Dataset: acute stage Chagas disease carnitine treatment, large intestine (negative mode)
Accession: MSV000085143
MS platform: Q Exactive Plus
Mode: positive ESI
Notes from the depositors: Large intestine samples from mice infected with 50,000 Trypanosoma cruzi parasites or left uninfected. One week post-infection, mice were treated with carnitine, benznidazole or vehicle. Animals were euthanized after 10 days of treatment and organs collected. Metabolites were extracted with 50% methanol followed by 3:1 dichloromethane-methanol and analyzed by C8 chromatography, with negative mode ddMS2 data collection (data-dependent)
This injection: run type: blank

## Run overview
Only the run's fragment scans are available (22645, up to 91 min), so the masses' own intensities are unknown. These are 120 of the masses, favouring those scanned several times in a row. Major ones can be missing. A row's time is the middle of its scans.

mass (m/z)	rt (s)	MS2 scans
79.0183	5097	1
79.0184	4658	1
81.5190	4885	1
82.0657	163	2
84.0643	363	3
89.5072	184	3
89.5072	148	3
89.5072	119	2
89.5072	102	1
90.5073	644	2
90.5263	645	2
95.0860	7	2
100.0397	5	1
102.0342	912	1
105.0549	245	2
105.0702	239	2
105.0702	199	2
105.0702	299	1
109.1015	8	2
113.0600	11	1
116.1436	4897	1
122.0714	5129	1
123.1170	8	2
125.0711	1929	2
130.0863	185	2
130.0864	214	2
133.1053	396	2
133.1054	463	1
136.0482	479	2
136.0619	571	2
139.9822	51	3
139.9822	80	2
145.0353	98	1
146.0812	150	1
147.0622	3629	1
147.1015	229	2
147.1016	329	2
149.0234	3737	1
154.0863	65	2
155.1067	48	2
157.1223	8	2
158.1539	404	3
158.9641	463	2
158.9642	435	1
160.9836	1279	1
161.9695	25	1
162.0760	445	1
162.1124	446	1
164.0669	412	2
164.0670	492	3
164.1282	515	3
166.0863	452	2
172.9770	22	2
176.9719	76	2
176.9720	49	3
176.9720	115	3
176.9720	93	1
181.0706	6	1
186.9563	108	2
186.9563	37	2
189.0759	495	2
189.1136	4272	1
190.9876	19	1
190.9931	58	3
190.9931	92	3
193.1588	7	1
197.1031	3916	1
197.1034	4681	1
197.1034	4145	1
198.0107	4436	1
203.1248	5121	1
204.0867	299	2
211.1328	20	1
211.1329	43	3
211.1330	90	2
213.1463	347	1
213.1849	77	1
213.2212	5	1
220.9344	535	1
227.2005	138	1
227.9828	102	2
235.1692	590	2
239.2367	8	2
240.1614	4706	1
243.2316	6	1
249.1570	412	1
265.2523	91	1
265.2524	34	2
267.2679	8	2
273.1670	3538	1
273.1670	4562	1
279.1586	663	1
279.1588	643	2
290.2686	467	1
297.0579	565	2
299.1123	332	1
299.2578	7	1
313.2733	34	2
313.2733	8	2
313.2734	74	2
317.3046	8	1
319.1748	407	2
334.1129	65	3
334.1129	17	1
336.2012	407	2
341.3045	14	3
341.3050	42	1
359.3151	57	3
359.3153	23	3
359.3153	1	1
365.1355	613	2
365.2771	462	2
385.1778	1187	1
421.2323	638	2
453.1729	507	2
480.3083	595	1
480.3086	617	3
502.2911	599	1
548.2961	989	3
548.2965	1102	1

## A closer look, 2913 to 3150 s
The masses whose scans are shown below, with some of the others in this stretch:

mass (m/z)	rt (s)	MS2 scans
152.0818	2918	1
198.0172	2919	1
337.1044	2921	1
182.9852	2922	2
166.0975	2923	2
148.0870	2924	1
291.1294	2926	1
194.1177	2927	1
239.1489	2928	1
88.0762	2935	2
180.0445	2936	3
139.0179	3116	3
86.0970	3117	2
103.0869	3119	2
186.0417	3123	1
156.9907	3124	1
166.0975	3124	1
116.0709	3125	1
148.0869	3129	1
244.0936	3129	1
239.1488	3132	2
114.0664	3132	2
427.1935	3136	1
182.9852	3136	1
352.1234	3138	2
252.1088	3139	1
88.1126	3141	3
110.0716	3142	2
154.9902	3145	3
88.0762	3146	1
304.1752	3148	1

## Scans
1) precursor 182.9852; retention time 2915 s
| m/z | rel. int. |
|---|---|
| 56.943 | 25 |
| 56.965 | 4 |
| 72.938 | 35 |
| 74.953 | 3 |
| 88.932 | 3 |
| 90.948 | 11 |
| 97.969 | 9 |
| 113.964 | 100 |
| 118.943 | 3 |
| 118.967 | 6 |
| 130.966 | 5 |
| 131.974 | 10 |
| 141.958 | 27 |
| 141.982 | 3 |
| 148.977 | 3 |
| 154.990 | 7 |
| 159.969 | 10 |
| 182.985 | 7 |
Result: Reads as inorganic or metal-containing ion.

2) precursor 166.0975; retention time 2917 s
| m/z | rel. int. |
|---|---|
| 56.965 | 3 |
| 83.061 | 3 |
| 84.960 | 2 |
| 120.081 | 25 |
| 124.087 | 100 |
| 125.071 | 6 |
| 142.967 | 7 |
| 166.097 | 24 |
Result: Likely formula C8H11N3O ([M+H]+, ion C8H12N3O+). Class: Organonitrogen compounds.
Peaks:
  124.087 = C6H10N3+
  125.071 = C6H9N2O+
  166.097 = C8H12N3O+ precursor

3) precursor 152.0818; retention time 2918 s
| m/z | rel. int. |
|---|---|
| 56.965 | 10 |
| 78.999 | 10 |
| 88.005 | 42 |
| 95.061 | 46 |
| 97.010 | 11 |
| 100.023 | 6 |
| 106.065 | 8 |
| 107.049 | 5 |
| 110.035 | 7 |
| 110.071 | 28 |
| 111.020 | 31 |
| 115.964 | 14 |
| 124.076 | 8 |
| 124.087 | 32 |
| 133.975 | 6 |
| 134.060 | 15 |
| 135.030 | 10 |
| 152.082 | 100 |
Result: Tentative composition C7H10N3O+.

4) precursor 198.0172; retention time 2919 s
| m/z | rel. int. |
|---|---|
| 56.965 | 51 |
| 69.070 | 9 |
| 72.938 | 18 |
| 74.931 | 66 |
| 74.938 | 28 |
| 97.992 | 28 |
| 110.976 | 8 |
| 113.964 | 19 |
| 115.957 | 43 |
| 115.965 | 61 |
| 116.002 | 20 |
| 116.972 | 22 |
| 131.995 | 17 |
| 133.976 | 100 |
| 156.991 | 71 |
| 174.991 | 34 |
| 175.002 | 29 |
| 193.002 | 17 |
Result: No formula scored well. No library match.

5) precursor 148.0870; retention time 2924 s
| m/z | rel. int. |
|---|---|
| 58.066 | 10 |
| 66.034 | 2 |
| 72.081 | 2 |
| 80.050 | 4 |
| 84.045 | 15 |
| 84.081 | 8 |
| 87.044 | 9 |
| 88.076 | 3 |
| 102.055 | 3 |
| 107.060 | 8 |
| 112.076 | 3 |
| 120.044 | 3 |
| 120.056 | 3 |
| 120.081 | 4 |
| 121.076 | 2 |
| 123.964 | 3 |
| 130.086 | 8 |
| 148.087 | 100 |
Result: Tentative composition C8H10N3+. May be an in-source fragment.

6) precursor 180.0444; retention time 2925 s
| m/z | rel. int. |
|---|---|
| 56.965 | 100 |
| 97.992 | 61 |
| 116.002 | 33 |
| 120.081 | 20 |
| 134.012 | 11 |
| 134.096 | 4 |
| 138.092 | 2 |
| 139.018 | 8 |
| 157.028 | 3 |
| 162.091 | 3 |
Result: Reads as calcium adduct ion (CaC6H10N3O+).

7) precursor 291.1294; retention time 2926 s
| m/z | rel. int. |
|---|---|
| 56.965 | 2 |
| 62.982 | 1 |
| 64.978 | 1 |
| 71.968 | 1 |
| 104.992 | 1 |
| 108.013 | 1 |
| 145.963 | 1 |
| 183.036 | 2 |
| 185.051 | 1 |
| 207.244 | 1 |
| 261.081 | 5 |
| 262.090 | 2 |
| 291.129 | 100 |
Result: Tentative composition C20H20P+. The call may need more than this one scan.

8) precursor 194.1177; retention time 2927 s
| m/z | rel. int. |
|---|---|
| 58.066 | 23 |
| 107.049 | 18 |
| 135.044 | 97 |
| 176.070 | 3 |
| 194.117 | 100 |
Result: [M]+ of C11H16NO2; best candidate, uncertain: (4-carboxyphenyl)methyl-trimethylazanium, C[N+](C)(C)Cc1ccc(C(=O)O)cc1.
Peaks:
  58.066 = C3H8N+
  107.049 = C7H7O+
  135.044 = C8H7O2+
  194.117 = C11H16NO2+ precursor
Possible structures for C11H16NO2 [M]+ (probability):
  (4-carboxyphenyl)methyl-trimethylazanium, C[N+](C)(C)Cc1ccc(C(=O)O)cc1: 0.58
  (3-carboxyphenyl)methyl-trimethylazanium, C[N+](C)(C)Cc1cccc(C(=O)O)c1: 0.06
  not listed: 0.36

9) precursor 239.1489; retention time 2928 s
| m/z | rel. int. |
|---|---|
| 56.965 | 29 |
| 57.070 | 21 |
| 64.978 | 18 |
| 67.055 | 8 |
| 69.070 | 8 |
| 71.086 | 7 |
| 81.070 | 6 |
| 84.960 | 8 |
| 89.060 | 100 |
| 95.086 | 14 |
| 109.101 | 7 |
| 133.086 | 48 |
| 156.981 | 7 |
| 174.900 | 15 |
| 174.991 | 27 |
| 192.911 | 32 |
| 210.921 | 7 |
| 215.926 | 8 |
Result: [M+H]+ of C10H22O6; a weak lead is pentaethylene glycol, OCCOCCOCCOCCOCCO or something close to it.
Peaks:
  57.070 = C4H9+
  67.055 = C5H7+
  69.070 = C5H9+
  71.086 = C5H11+
  81.070 = C6H9+
  89.060 = C4H9O2+
  95.086 = C7H11+
  109.101 = C8H13+
  133.086 = C6H13O3+
Possible structures for C10H22O6 [M+H]+ (probability):
  pentaethylene glycol, OCCOCCOCCOCCOCCO: 0.32
  not listed: 0.68

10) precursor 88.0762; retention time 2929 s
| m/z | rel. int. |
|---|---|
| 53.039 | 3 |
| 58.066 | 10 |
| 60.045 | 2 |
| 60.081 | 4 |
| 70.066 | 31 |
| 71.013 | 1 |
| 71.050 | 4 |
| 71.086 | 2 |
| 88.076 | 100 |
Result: Likely formula C4H9NO ([M+H]+, ion C4H10NO+).
Peaks:
  53.039 = C4H5+
  58.066 = C3H8N+
  60.045 = C2H6NO+
  60.081 = C3H10N+
  70.066 = C4H8N+
  71.050 = C4H7O+
  88.076 = C4H10NO+ precursor
Possible structures for C4H9NO [M+H]+ (probability):
  2-methylazetidin-2-ol, CC1(O)CCN1: 0.07
  3-aminobut-3-en-2-ol, C=C(N)C(C)O: 0.05
  1-imino-2-methylpropan-2-ol, CC(C)(O)C=N: 0.03
  not listed: 0.85

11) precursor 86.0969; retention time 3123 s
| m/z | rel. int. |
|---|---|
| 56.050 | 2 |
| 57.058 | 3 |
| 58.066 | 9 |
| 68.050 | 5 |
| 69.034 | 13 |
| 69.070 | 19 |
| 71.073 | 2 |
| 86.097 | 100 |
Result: Neutral losses: NH3 to 69.070, C2H4 to 58.066. No formula scored well. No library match.

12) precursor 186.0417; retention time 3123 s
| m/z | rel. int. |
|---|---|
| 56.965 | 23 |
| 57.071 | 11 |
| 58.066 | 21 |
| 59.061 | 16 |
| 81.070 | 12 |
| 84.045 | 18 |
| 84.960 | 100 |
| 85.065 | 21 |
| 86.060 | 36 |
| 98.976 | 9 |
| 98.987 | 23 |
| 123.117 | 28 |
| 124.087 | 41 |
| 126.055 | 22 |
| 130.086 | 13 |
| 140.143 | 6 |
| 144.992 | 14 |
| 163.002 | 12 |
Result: Fragments with one fitting formula: 126.055 C6H8NO2+, 84.045 C4H6NO+, 81.070 C6H9+. Often a marker: 84.045 (glutamate or glutamine fragment); isomers are possible. No formula scored well. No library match.

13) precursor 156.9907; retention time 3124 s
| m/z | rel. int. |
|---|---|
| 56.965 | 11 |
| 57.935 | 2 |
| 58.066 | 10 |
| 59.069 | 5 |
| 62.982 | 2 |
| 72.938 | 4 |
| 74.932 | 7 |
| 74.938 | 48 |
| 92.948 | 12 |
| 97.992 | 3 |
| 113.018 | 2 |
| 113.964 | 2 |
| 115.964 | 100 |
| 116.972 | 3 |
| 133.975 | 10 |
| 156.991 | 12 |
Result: Reads as inorganic or metal-containing ion.

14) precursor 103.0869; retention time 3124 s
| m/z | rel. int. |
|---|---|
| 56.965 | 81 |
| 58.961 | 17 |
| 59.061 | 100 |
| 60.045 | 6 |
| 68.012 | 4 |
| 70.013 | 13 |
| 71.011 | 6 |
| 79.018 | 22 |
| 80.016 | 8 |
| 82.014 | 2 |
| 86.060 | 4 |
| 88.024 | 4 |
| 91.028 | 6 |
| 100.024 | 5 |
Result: Tentative composition C4H11N2O+. Another ion of the same compound would help confirm this. Much of the strong signal is not assigned to this ion.

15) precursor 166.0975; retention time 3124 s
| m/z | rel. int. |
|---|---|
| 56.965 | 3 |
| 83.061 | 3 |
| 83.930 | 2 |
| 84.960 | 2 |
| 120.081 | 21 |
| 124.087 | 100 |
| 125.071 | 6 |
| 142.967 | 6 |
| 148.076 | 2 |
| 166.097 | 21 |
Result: Likely formula C8H11N3O ([M+H]+, ion C8H12N3O+). Class: Organonitrogen compounds.
Peaks:
  124.087 = C6H10N3+
  125.071 = C6H9N2O+
  166.097 = C8H12N3O+ precursor

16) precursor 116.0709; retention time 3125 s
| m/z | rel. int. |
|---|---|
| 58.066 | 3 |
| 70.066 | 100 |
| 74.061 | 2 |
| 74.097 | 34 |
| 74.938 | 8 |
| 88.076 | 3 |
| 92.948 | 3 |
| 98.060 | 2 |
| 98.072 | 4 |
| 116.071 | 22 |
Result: [M+H]+ of C5H9NO2, probably Proline, O=C(O)C1CCCN1. Class: Carboxylic acids and derivatives.
Peaks:
  70.066 = C4H8N+ pyrrolinium (proline/pyrrolidine immonium)
  116.071 = C5H10NO2+ precursor
Possible structures for C5H9NO2 [M+H]+ (probability):
  Proline, O=C(O)C1CCCN1: 0.81
  2-(prop-1-enylamino)acetic acid, CC=CNCC(=O)O: 0.03
  not listed: 0.16

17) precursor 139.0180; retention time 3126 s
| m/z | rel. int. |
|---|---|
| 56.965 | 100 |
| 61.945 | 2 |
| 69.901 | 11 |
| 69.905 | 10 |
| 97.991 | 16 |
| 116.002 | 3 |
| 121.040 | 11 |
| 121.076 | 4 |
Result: Reads as calcium adduct ion (CaC4H7N2O+).

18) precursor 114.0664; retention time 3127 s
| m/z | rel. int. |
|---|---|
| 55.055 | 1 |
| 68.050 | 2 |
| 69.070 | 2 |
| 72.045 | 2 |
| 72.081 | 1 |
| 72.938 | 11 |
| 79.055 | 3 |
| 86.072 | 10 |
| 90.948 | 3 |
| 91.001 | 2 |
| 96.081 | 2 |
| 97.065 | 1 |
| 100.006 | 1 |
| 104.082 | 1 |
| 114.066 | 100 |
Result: Composition C4H8N3O+; not identified further.

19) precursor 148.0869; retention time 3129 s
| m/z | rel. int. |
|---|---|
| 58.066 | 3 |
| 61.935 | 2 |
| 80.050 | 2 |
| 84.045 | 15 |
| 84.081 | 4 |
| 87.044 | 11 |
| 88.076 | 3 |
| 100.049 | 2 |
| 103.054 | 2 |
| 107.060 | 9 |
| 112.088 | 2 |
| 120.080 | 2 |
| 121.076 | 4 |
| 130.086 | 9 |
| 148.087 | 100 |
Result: Tentative composition C8H10N3+. May be an in-source fragment.

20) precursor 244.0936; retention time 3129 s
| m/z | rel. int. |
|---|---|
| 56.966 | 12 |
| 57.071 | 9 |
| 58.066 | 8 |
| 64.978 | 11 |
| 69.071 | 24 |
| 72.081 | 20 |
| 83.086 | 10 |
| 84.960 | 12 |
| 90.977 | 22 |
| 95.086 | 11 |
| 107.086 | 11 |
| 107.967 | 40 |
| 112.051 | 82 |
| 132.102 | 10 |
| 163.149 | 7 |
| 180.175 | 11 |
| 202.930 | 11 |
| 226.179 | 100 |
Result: Tentative composition C12H15NNaO3+. Another ion of the same compound would help confirm this. Much of the strong signal is not assigned to this ion.

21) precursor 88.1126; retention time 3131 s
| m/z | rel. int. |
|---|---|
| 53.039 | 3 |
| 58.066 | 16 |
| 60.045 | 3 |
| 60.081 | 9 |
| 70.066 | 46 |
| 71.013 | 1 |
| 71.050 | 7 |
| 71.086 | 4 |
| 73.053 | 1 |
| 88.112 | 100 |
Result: Likely formula C5H13N ([M+H]+, ion C5H14N+).

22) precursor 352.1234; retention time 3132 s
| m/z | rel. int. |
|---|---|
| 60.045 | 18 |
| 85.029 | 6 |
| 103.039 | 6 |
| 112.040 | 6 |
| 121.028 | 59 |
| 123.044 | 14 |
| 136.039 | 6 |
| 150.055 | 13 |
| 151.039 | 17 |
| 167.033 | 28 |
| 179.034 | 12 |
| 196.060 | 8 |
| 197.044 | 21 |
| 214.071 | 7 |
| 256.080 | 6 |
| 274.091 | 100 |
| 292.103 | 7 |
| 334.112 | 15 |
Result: Likely formula C13H21NO10 ([M+H]+, ion C13H22NO10+). Class: Organooxygen compounds.
Peaks:
  60.045 = C2H6NO+
  85.029 = C4H5O2+
  103.039 = C4H7O3+
  112.040 = C5H6NO2+
  121.028 = C7H5O2+
  123.044 = C7H7O2+
  136.039 = C7H6NO2+
  150.055 = C8H8NO2+
  151.039 = C8H7O3+
  167.033 = C8H7O4+
  179.034 = C9H7O4+
  214.071 = C9H12NO5+
  292.103 = C11H18NO8+
Possible structures for C13H21NO10 [M+H]+ (probability):
  N-Acetyl-9-O-acetylneuraminic acid, CC(=O)NC1C(O)CC(O)(C(=O)O)OC1C(O)C(O)COC(C)=O: 0.28
  CC(=O)NC1C(OC(C)=O)CC(O)(C(=O)O)OC1C(O)C(O)CO: 0.12
  7-O-Acetyl-N-acetylneuraminic acid, CC(=O)NC1C(O)CC(O)(C(=O)O)OC1C(OC(C)=O)C(O)CO: 0.07
  CC(=O)NC1C(O)CC(OC(C)=O)(C(=O)O)OC1C(O)C(O)CO: 0.04
  CC(=O)N(C(C)=O)C1C(O)CC(O)(C(=O)O)OC1C(O)C(O)CO: 0.03
  not listed: 0.46

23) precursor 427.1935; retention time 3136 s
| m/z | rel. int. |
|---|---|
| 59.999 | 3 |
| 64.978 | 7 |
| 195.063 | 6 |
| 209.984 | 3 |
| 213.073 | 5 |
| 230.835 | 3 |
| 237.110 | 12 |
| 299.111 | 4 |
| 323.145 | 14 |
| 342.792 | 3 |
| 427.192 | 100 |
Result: Likely formula C19H32O9 ([M+Na]+, ion C19H32NaO9+). Class: Carboxylic acids and derivatives.
Peaks:
  195.063 = C8H12NaO4+
  213.073 = C8H14NaO5+
  237.110 = C11H18NaO4+
  299.111 = C12H20NaO7+
  427.192 = C19H32NaO9+ precursor
Possible structures for C19H32O9 [M+Na]+ (probability):
  CC(O)CC(=O)OC(C)CC(=O)OC(C)CC(=O)OC(C)CC(=O)OC(C)C (in silico): 0.20
  not listed: 0.80

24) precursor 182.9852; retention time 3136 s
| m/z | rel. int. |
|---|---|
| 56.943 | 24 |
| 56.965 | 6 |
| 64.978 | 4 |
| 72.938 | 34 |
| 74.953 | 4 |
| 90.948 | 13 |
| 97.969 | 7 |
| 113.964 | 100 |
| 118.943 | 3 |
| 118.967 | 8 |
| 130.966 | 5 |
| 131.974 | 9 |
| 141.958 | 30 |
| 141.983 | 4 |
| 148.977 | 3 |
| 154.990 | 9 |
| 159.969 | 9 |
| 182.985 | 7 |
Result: Reads as inorganic or metal-containing ion.

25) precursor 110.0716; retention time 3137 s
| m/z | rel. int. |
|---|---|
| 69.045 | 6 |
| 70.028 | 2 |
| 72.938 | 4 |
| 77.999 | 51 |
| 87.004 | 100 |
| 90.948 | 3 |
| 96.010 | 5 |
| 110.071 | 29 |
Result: Likely formula C5H7N3 ([M+H]+, ion C5H8N3+). Much of the strong signal is not assigned to this ion.

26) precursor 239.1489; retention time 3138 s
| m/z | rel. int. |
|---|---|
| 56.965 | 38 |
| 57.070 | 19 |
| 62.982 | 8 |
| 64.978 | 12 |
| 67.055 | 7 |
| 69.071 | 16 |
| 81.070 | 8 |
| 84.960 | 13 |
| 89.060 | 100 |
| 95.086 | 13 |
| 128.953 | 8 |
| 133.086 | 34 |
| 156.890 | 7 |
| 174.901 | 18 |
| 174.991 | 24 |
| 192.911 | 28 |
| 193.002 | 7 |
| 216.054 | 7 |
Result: [M+H]+ of C10H22O6; a weak lead is pentaethylene glycol, OCCOCCOCCOCCOCCO or something close to it.
Peaks:
  57.070 = C4H9+
  67.055 = C5H7+
  69.071 = C5H9+
  81.070 = C6H9+
  89.060 = C4H9O2+
  95.086 = C7H11+
  133.086 = C6H13O3+
Possible structures for C10H22O6 [M+H]+ (probability):
  pentaethylene glycol, OCCOCCOCCOCCOCCO: 0.32
  not listed: 0.68

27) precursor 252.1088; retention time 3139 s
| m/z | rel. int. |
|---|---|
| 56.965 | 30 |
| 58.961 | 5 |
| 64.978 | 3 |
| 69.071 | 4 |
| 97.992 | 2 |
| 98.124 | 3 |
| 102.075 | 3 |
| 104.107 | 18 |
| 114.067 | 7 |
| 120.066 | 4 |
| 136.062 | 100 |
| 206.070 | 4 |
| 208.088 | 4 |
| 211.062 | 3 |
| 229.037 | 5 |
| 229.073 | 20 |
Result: Fragments with one fitting formula: 136.062 C5H6N5+, 114.067 C4H8N3O+, 104.107 C5H14NO+. Often a marker: 136.062 (protonated adenine), 104.107 (choline); isomers are possible. Candidate ion formulas, none certain: C10H14N5O3+, score 0.37. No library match.

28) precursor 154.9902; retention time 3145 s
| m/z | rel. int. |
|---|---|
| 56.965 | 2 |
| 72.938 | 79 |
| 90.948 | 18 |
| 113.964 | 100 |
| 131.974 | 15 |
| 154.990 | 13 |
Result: Reads as inorganic or metal-containing ion.

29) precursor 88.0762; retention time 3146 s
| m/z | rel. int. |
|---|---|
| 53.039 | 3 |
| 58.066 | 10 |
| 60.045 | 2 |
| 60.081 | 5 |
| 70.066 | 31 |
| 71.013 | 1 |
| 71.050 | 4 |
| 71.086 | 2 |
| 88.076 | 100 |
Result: Likely formula C4H9NO ([M+H]+, ion C4H10NO+).
Peaks:
  53.039 = C4H5+
  58.066 = C3H8N+
  60.045 = C2H6NO+
  60.081 = C3H10N+
  70.066 = C4H8N+
  71.050 = C4H7O+
  88.076 = C4H10NO+ precursor
Possible structures for C4H9NO [M+H]+ (probability):
  2-methylazetidin-2-ol, CC1(O)CCN1: 0.07
  3-aminobut-3-en-2-ol, C=C(N)C(C)O: 0.05
  1-imino-2-methylpropan-2-ol, CC(C)(O)C=N: 0.03
  not listed: 0.85

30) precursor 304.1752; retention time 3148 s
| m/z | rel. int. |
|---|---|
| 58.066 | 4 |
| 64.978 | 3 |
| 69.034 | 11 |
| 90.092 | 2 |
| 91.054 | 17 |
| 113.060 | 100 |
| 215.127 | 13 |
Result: [M+NH4]+ of C14H22O6, probably C=C(C)C(=O)OCCOCCOCCOC(=O)C(=C)C. Class: Carboxylic acids and derivatives.
Peaks:
  69.034 = C4H5O+ (piece *C(=O)C(=C)C)
  91.054 = C7H7+
  113.060 = C6H9O2+ (piece *CCOC(=O)C(=C)C)
Possible structures for C14H22O6 [M+NH4]+ (probability):
  C=C(C)C(=O)OCCOCCOCCOC(=O)C(=C)C: 0.74
  not listed: 0.26

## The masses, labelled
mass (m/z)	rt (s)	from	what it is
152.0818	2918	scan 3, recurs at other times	tentatively C7H10N3O+ (perhaps background, or a peak's tail)
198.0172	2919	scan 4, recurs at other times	unknown (perhaps background, or a peak's tail)
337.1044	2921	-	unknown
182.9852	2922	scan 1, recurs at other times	probably an inorganic or metal-containing ion (perhaps background, or a peak's tail)
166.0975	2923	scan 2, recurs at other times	probably C8H11N3O [M+H]+ (perhaps background, or a peak's tail)
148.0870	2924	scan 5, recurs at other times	tentatively C8H10N3+ (perhaps background, or a peak's tail)
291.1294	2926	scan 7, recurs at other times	tentatively C20H20P+ (perhaps background, or a peak's tail)
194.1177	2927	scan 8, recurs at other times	tentatively (4-carboxyphenyl)methyl-trimethylazanium, C11H16NO2 [M]+, usually a lab contaminant (perhaps background, or a peak's tail)
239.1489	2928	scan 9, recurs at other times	tentatively pentaethylene glycol or an isomer, C10H22O6 [M+H]+, usually a lab contaminant (perhaps background, or a peak's tail)
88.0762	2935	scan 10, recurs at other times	probably C4H9NO [M+H]+ (perhaps background, or a peak's tail)
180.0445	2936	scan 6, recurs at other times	probably a calcium adduct ion (perhaps background, or a peak's tail)
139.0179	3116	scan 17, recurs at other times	probably a calcium adduct ion (perhaps background, or a peak's tail)
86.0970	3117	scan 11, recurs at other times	unknown (perhaps background, or a peak's tail)
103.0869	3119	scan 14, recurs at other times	tentatively C4H11N2O+ (the spectrum may be mixed) (perhaps background, or a peak's tail)
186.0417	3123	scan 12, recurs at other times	unknown (perhaps background, or a peak's tail)
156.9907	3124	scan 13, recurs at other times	probably an inorganic or metal-containing ion (perhaps background, or a peak's tail)
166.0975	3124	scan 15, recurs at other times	probably C8H11N3O [M+H]+ (perhaps background, or a peak's tail)
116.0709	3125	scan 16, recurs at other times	likely Proline, C5H9NO2 [M+H]+ (perhaps background, or a peak's tail)
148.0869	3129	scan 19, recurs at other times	tentatively C8H10N3+ (perhaps background, or a peak's tail)
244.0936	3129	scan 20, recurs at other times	tentatively C12H15NNaO3+ (the spectrum may be mixed) (perhaps background, or a peak's tail)
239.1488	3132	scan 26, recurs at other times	tentatively pentaethylene glycol or an isomer, C10H22O6 [M+H]+, usually a lab contaminant (perhaps background, or a peak's tail)
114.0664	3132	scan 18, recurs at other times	probably C4H8N3O+ (perhaps background, or a peak's tail)
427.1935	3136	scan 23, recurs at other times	probably C19H32O9 [M+Na]+ (perhaps background, or a peak's tail)
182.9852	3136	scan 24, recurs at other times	probably an inorganic or metal-containing ion (perhaps background, or a peak's tail)
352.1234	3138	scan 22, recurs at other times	probably C13H21NO10 [M+H]+ (perhaps background, or a peak's tail)
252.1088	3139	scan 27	unknown
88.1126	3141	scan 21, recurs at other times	probably C5H13N [M+H]+ (perhaps background, or a peak's tail)
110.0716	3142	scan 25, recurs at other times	probably C5H7N3 [M+H]+ (the spectrum may be mixed) (perhaps background, or a peak's tail)
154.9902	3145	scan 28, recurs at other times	probably an inorganic or metal-containing ion (perhaps background, or a peak's tail)
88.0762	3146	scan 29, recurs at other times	probably C4H9NO [M+H]+ (perhaps background, or a peak's tail)
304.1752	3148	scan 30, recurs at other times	likely C=C(C)C(=O)OCCOCCOCCOC(=O)C(=C)C, C14H22O6 [M+NH4]+, usually a lab contaminant (perhaps background, or a peak's tail)